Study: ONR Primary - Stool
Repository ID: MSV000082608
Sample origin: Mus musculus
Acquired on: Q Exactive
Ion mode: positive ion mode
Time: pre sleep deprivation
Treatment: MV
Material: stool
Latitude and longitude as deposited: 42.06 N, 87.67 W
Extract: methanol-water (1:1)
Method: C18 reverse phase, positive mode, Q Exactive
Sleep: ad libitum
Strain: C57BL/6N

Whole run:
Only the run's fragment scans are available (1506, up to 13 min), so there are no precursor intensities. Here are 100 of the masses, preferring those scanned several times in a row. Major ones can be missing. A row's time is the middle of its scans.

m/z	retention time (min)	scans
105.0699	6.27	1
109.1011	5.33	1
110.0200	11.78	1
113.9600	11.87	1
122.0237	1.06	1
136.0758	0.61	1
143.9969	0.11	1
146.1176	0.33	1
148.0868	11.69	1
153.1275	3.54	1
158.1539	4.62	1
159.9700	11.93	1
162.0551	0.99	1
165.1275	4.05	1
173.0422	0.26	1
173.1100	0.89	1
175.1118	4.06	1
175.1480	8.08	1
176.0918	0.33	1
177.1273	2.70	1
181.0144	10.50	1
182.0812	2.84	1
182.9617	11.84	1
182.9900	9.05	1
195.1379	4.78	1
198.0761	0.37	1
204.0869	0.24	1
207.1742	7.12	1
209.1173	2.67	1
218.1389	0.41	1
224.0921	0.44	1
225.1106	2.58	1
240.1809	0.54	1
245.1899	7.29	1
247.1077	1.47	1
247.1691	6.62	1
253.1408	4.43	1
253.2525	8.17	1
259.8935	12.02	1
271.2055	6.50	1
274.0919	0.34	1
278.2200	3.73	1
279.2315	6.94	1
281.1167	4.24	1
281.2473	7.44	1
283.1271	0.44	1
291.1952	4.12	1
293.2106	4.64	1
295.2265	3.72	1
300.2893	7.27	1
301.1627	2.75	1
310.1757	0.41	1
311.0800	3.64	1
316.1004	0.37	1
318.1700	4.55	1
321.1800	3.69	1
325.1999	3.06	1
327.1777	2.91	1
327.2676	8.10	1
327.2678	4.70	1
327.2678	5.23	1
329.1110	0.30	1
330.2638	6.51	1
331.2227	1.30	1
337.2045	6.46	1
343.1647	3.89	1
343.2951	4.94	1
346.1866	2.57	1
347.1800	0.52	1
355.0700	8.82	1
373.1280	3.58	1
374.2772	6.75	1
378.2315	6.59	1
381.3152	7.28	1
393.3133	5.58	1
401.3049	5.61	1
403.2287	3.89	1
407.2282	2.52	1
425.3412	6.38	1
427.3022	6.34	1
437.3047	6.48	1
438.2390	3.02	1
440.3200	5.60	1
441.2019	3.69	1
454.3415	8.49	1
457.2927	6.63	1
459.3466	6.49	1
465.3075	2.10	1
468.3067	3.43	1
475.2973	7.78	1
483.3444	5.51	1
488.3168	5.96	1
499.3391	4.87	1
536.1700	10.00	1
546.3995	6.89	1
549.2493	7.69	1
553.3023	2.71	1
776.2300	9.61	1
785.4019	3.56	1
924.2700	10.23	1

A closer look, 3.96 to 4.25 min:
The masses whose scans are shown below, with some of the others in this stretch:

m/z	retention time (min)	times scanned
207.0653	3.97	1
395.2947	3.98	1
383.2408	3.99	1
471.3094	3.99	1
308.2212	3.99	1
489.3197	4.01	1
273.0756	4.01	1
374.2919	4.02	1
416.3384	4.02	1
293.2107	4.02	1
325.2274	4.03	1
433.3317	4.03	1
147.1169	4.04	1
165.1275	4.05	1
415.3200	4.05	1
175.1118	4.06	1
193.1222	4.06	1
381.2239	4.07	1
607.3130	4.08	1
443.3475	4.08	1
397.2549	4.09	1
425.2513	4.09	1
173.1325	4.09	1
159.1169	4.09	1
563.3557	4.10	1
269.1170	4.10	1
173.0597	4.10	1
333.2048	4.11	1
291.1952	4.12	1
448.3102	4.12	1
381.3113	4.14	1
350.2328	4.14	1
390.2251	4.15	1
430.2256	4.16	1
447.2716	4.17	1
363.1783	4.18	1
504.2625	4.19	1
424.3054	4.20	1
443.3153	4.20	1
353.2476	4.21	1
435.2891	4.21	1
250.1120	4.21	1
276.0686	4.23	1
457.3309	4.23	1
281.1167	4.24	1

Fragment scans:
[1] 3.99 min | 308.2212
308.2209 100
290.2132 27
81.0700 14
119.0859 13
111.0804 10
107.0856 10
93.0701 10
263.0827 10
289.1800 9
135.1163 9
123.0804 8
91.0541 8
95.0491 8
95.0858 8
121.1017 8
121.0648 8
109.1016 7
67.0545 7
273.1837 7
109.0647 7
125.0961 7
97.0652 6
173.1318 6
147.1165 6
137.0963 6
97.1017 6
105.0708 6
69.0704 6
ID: Best ion formula, uncertain: C18H30NO3+.
Peak formulas, by exact mass:
- 67.0545 = C5H7+
- 69.0704 = C5H9+
- 81.0700 = C6H9+
- 91.0541 = C7H7+
- 93.0701 = C7H9+
- 95.0491 = C6H7O+
- 95.0858 = C7H11+
- 97.0652 = C6H9O+
- 97.1017 = C7H13+
- 105.0708 = C8H9+
- 107.0856 = C8H11+
- 109.0647 = C7H9O+
- 109.1016 = C8H13+
- 111.0804 = C7H11O+
- 119.0859 = C9H11+
- 121.0648 = C8H9O+
- 121.1017 = C9H13+
- 123.0804 = C8H11O+
- 125.0961 = C8H13O+
- 135.1163 = C10H15+
- 137.0963 = C9H13O+
- 147.1165 = C11H15+
- 173.1318 = C13H17+
- 273.1837 = C18H25O2+ loss of H2O + NH3
- 308.2209 = C18H30NO3+ (precursor)

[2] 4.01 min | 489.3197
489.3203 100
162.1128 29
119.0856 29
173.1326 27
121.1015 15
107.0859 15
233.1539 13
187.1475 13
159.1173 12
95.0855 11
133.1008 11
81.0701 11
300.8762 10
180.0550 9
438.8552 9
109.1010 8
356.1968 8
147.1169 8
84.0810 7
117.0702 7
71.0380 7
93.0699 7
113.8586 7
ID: Fragments with one fitting formula: 173.1326 C13H17+, 162.1128 C7H16NO3+, 159.1173 C12H15+, 147.1169 C11H15+, 133.1008 C10H13+, 121.1015 C9H13+, 119.0856 C9H11+, 117.0702 C9H9+, 109.1010 C8H13+, 107.0859 C8H11+, 95.0855 C7H11+, 93.0699 C7H9+, 84.0810 C5H10N+, 81.0701 C6H9+. No formula scored well. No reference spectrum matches.

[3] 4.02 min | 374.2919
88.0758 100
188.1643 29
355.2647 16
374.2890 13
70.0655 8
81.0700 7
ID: C20H40NO5+; most likely C20H39NO5 as [M+H]+. No structure assigned.
Peak formulas, by exact mass:
- 70.0655 = C4H8N+
- 81.0700 = C6H9+
- 88.0758 = C4H10NO+
- 188.1643 = C10H22NO2+
- 374.2890 = C20H40NO5+ (precursor)

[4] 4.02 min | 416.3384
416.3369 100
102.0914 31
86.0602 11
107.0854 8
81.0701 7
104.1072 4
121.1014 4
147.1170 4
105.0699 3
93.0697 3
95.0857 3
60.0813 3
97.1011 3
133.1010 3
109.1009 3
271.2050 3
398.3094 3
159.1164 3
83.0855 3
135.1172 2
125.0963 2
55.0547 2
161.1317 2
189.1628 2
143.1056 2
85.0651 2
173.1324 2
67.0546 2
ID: Best ion formula, uncertain: C23H46NO5+. This scan alone may not settle the call.
Peak formulas, by exact mass:
- 55.0547 = C4H7+
- 60.0813 = C3H10N+
- 67.0546 = C5H7+
- 81.0701 = C6H9+
- 83.0855 = C6H11+
- 85.0651 = C5H9O+
- 86.0602 = C4H8NO+
- 93.0697 = C7H9+
- 95.0857 = C7H11+
- 97.1011 = C7H13+
- 102.0914 = C5H12NO+
- 104.1072 = C5H14NO+
- 105.0699 = C8H9+
- 107.0854 = C8H11+
- 109.1009 = C8H13+
- 121.1014 = C9H13+
- 125.0963 = C8H13O+
- 133.1010 = C10H13+
- 135.1172 = C10H15+
- 147.1170 = C11H15+
- 159.1164 = C12H15+
- 161.1317 = C12H17+
- 173.1324 = C13H17+
- 416.3369 = C23H46NO5+ (precursor)

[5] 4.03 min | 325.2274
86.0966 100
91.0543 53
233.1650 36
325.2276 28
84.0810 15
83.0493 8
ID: Denatonium, C21H29N2O, [M]+, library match (level 2). SMILES CC[N+](CC)(CC(=O)Nc1c(C)cccc1C)Cc1ccccc1.
Peak formulas, by exact mass:
- 84.0810 = C5H10N+
- 86.0966 = C5H12N+
- 91.0543 = C7H7+ benzyl/tropylium
- 233.1650 = C14H21N2O+ loss of C7H8
- 325.2276 = C21H29N2O+ (precursor)

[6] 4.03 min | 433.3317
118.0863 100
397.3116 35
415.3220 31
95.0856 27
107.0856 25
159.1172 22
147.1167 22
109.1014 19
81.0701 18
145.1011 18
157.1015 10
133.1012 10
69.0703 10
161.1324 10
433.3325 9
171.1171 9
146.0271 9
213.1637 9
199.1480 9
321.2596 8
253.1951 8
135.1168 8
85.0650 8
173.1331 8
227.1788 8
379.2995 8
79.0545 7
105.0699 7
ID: Best ion formula, uncertain: C27H45O4+.
Peak formulas, by exact mass:
- 69.0703 = C5H9+
- 79.0545 = C6H7+
- 81.0701 = C6H9+
- 85.0650 = C5H9O+
- 95.0856 = C7H11+
- 105.0699 = C8H9+
- 107.0856 = C8H11+
- 109.1014 = C8H13+
- 133.1012 = C10H13+
- 135.1168 = C10H15+
- 145.1011 = C11H13+
- 147.1167 = C11H15+
- 157.1015 = C12H13+
- 159.1172 = C12H15+
- 161.1324 = C12H17+
- 171.1171 = C13H15+
- 173.1331 = C13H17+
- 199.1480 = C15H19+
- 213.1637 = C16H21+
- 227.1788 = C17H23+
- 379.2995 = C27H39O+ loss of 3 H2O
- 397.3116 = C27H41O2+ loss of 2 H2O
- 415.3220 = C27H43O3+ loss of H2O
- 433.3325 = C27H45O4+ (precursor)

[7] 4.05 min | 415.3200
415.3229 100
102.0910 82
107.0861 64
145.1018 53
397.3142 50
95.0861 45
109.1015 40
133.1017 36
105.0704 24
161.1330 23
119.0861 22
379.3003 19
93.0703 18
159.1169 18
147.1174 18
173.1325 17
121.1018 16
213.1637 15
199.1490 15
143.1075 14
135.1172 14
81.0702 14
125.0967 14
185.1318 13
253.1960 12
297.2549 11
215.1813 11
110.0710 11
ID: The ion is C27H43O3+. Class: Steroids and steroid derivatives.
Peak formulas, by exact mass:
- 81.0702 = C6H9+
- 93.0703 = C7H9+
- 95.0861 = C7H11+
- 105.0704 = C8H9+
- 107.0861 = C8H11+
- 109.1015 = C8H13+
- 119.0861 = C9H11+
- 121.1018 = C9H13+
- 125.0967 = C8H13O+
- 133.1017 = C10H13+
- 135.1172 = C10H15+
- 143.1075 = C8H15O2+
- 145.1018 = C11H13+
- 147.1174 = C11H15+
- 159.1169 = C12H15+
- 161.1330 = C12H17+
- 173.1325 = C13H17+
- 185.1318 = C14H17+
- 199.1490 = C15H19+
- 213.1637 = C16H21+
- 253.1960 = C19H25+
- 379.3003 = C27H39O+ loss of 2 H2O
- 415.3229 = C27H43O3+ (precursor)

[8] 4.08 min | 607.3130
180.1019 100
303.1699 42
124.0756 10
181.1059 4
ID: C33H43N4O7+; most likely C33H42N4O7 as [M+H]+. No structure assigned.
Peak formulas, by exact mass:
- 124.0756 = C7H10NO+
- 180.1019 = C10H14NO2+
- 303.1699 = C17H23N2O3+

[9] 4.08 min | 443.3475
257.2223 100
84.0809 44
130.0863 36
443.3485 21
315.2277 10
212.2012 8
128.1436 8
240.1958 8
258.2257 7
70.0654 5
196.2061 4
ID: Best ion formula, uncertain: C24H47N2O5+. This scan alone may not settle the call.
Peak formulas, by exact mass:
- 70.0654 = C4H8N+
- 84.0809 = C5H10N+
- 128.1436 = C8H18N+
- 130.0863 = C6H12NO2+
- 196.2061 = C13H26N+
- 212.2012 = C13H26NO+
- 240.1958 = C14H26NO2+
- 257.2223 = C14H29N2O2+
- 315.2277 = C16H31N2O4+
- 443.3485 = C24H47N2O5+ (precursor)

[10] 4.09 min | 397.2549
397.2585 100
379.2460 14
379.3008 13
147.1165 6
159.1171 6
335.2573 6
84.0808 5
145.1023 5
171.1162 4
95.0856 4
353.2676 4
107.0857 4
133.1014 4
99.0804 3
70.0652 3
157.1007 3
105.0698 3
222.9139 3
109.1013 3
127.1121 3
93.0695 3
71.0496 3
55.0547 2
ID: Fragments with one fitting formula: 171.1162 C13H15+, 159.1171 C12H15+, 157.1007 C12H13+, 147.1165 C11H15+, 133.1014 C10H13+, 127.1121 C8H15O+, 109.1013 C8H13+, 107.0857 C8H11+, 105.0698 C8H9+, 99.0804 C6H11O+, 95.0856 C7H11+, 93.0695 C7H9+, 84.0808 C5H10N+, 71.0496 C4H7O+, 70.0652 C4H8N+, 55.0547 C4H7+. No formula scored well. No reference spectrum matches.

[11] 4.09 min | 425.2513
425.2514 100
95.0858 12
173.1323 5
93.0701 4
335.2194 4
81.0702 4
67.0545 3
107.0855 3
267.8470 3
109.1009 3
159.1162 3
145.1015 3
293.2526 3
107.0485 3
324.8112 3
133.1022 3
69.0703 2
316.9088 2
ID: Fragments with one fitting formula: 173.1323 C13H17+, 159.1162 C12H15+, 145.1015 C11H13+, 109.1009 C8H13+, 107.0855 C8H11+, 95.0858 C7H11+, 93.0701 C7H9+, 81.0702 C6H9+, 69.0703 C5H9+, 67.0545 C5H7+. Ranked ion formulas (unconfirmed): C21H38NaO7+ 0.15. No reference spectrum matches.

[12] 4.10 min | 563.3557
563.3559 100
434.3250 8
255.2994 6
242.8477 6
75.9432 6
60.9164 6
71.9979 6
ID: Best ion formula, uncertain: C30H52NaO8+. This scan alone may not settle the call.

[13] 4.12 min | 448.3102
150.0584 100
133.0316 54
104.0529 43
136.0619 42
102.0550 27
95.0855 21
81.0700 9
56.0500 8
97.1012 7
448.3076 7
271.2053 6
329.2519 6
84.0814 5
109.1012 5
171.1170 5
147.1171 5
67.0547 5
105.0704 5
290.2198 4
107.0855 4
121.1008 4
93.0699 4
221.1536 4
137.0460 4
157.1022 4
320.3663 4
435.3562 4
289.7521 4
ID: Fragments with one fitting formula: 171.1170 C13H15+, 136.0619 C5H6N5+, 109.1012 C8H13+, 102.0550 C4H8NO2+, 97.1012 C7H13+, 95.0855 C7H11+, 84.0814 C5H10N+, 81.0700 C6H9+, 56.0500 C3H6N+. Ranked ion formulas (unconfirmed): C23H46NO5S+ 0.10. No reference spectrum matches.

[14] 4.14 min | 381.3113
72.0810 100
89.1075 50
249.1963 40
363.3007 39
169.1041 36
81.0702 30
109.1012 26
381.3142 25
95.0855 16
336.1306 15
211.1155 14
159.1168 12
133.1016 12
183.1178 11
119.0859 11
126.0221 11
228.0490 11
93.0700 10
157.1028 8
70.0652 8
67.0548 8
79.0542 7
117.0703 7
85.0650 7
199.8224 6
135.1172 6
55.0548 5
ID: Best ion formula, uncertain: C22H41N2O3+. This spectrum alone may not be enough to confirm it.
Peak formulas, by exact mass:
- 55.0548 = C4H7+
- 67.0548 = C5H7+
- 70.0652 = C4H8N+
- 72.0810 = C4H10N+
- 79.0542 = C6H7+
- 81.0702 = C6H9+
- 85.0650 = C5H9O+
- 89.1075 = C4H13N2+
- 93.0700 = C7H9+
- 95.0855 = C7H11+
- 109.1012 = C8H13+
- 117.0703 = C9H9+
- 119.0859 = C9H11+
- 133.1016 = C10H13+
- 135.1172 = C10H15+
- 159.1168 = C12H15+
- 183.1178 = C14H15+
- 249.1963 = C15H25N2O+
- 363.3007 = C22H39N2O2+ loss of H2O
- 381.3142 = C22H41N2O3+ (precursor)

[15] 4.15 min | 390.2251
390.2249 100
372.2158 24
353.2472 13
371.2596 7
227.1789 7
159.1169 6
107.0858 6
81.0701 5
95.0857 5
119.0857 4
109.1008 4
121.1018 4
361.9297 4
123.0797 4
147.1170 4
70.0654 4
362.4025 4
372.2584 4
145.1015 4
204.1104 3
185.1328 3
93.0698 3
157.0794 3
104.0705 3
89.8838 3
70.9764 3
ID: Best ion formula, uncertain: C20H33NNaO5+.
Peak formulas, by exact mass:
- 70.0654 = C4H8N+
- 81.0701 = C6H9+
- 93.0698 = C7H9+
- 95.0857 = C7H11+
- 104.0705 = C4H10NO2+
- 107.0858 = C8H11+
- 109.1008 = C8H13+
- 119.0857 = C9H11+
- 121.1018 = C9H13+
- 123.0797 = C8H11O+
- 145.1015 = C11H13+
- 147.1170 = C11H15+
- 159.1169 = C12H15+
- 185.1328 = C14H17+
- 227.1789 = C17H23+
- 372.2158 = C20H31NNaO4+ loss of H2O
- 390.2249 = C20H33NNaO5+ (precursor)

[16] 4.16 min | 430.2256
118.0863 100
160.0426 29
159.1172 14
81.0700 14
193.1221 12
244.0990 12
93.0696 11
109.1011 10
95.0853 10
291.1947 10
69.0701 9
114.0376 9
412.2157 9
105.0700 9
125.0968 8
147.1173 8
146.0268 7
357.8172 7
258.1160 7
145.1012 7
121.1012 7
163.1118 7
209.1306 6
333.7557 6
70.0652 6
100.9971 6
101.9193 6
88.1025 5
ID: Best ion formula, uncertain: C21H36NO6S+.
Peak formulas, by exact mass:
- 69.0701 = C5H9+
- 70.0652 = C4H8N+
- 81.0700 = C6H9+
- 93.0696 = C7H9+
- 95.0853 = C7H11+
- 105.0700 = C8H9+
- 109.1011 = C8H13+
- 114.0376 = C5H8NS+
- 118.0863 = C5H12NO2+
- 121.1012 = C9H13+
- 125.0968 = C8H13O+
- 145.1012 = C11H13+
- 146.0268 = C5H8NO2S+
- 147.1173 = C11H15+
- 159.1172 = C12H15+
- 160.0426 = C6H10NO2S+
- 163.1118 = C11H15O+
- 193.1221 = C12H17O2+
- 258.1160 = C12H20NO3S+
- 291.1947 = C18H27O3+
- 412.2157 = C21H34NO5S+ loss of H2O

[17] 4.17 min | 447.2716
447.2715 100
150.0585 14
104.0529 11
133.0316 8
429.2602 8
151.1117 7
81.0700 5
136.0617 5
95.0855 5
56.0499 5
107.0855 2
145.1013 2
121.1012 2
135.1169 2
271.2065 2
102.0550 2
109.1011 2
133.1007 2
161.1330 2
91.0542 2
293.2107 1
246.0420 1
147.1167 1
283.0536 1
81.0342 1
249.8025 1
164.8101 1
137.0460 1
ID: C24H40NaO6+; most likely C24H40O6 as [M+Na]+. No structure assigned.

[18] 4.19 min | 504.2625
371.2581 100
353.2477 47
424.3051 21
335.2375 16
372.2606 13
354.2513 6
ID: Best ion formula, uncertain: C24H42NO8S+.

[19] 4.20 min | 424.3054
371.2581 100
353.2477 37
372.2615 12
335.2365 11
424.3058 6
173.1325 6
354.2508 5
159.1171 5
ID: [M+NH4]+ of C24H38O5; probably 3-Dehydrocholic acid, CC(CCC(=O)O)C1CCC2C3C(O)CC4CC(=O)CCC4(C)C3CC(O)C12C or a near isomer. Class: Steroids and steroid derivatives.
Possible structures for C24H38O5 [M+NH4]+ (probability):
- 39% 3-Dehydrocholic acid, CC(CCC(=O)O)C1CCC2C3C(O)CC4CC(=O)CCC4(C)C3CC(O)C12C
- 61% not listed
Peak formulas, by exact mass:
- 159.1171 = C12H15+
- 173.1325 = C13H17+
- 335.2365 = C24H31O+
- 353.2477 = C24H33O2+
- 371.2581 = C24H35O3+ loss of 2 H2O + NH3
- 424.3058 = C24H42NO5+ (precursor)

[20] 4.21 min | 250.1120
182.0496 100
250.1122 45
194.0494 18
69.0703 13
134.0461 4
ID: Tentatively N-(3-methylbut-2-enyl)-2-methylsulfanyl-7H-purin-6-amine, CSc1nc(NCC=C(C)C)c2[nH]cnc2n1 (C11H15N5S, [M+H]+).
Possible structures for C11H15N5S [M+H]+ (probability):
- 62% N-(3-methylbut-2-enyl)-2-methylsulfanyl-7H-purin-6-amine, CSc1nc(NCC=C(C)C)c2[nH]cnc2n1
- 38% not listed
Peak formulas, by exact mass:
- 69.0703 = C5H9+
- 134.0461 = C5H4N5+
- 182.0496 = C6H8N5S+ loss of C5H8
- 194.0494 = C7H8N5S+ loss of C4H8
- 250.1122 = C11H16N5S+ (precursor)

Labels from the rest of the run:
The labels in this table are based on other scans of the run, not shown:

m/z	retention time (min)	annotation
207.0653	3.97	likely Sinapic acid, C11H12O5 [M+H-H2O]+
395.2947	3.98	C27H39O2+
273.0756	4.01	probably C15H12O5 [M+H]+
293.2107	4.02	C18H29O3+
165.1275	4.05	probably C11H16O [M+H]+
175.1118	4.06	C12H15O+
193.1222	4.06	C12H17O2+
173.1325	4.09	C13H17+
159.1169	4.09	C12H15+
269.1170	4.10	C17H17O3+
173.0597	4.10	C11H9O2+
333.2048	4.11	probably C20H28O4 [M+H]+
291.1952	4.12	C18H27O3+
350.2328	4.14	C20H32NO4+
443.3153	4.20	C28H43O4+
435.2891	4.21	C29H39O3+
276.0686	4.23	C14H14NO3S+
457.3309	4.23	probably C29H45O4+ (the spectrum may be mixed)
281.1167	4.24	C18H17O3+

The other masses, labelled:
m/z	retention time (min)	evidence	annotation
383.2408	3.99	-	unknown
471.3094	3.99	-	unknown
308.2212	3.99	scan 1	tentatively C18H30NO3+
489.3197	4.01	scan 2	unknown
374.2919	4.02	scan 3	probably C20H39NO5 [M+H]+
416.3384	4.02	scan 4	tentatively C23H46NO5+
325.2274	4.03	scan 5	putatively Denatonium, C21H29N2O [M]+, usually a lab contaminant
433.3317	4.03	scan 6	tentatively C27H45O4+
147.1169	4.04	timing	probably [M+H-H2O]+ of the molecule that gives 165.1275 (C11H16O)
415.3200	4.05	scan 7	C27H43O3+
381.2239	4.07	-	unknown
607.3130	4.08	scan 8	probably C33H42N4O7 [M+H]+
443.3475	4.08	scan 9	tentatively C24H47N2O5+
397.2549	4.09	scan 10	unknown
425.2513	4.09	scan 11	unknown
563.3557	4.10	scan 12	tentatively C30H52NaO8+
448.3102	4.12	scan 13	unknown
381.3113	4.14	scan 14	tentatively C22H41N2O3+
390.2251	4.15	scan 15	tentatively C20H33NNaO5+
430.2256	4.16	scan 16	tentatively C21H36NO6S+
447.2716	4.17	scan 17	probably C24H40O6 [M+Na]+
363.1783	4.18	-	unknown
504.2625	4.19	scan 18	tentatively C24H42NO8S+
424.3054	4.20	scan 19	likely 3-Dehydrocholic acid or an isomer, C24H38O5 [M+NH4]+
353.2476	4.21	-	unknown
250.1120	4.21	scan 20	tentatively N-(3-methylbut-2-enyl)-2-methylsulfanyl-7H-purin-6-amine, C11H15N5S [M+H]+

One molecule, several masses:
- At 4.05 min, 2 masses probably come from one molecule, C11H16O: 165.1275 [M+H]+ and 147.1169 [M+H-H2O]+.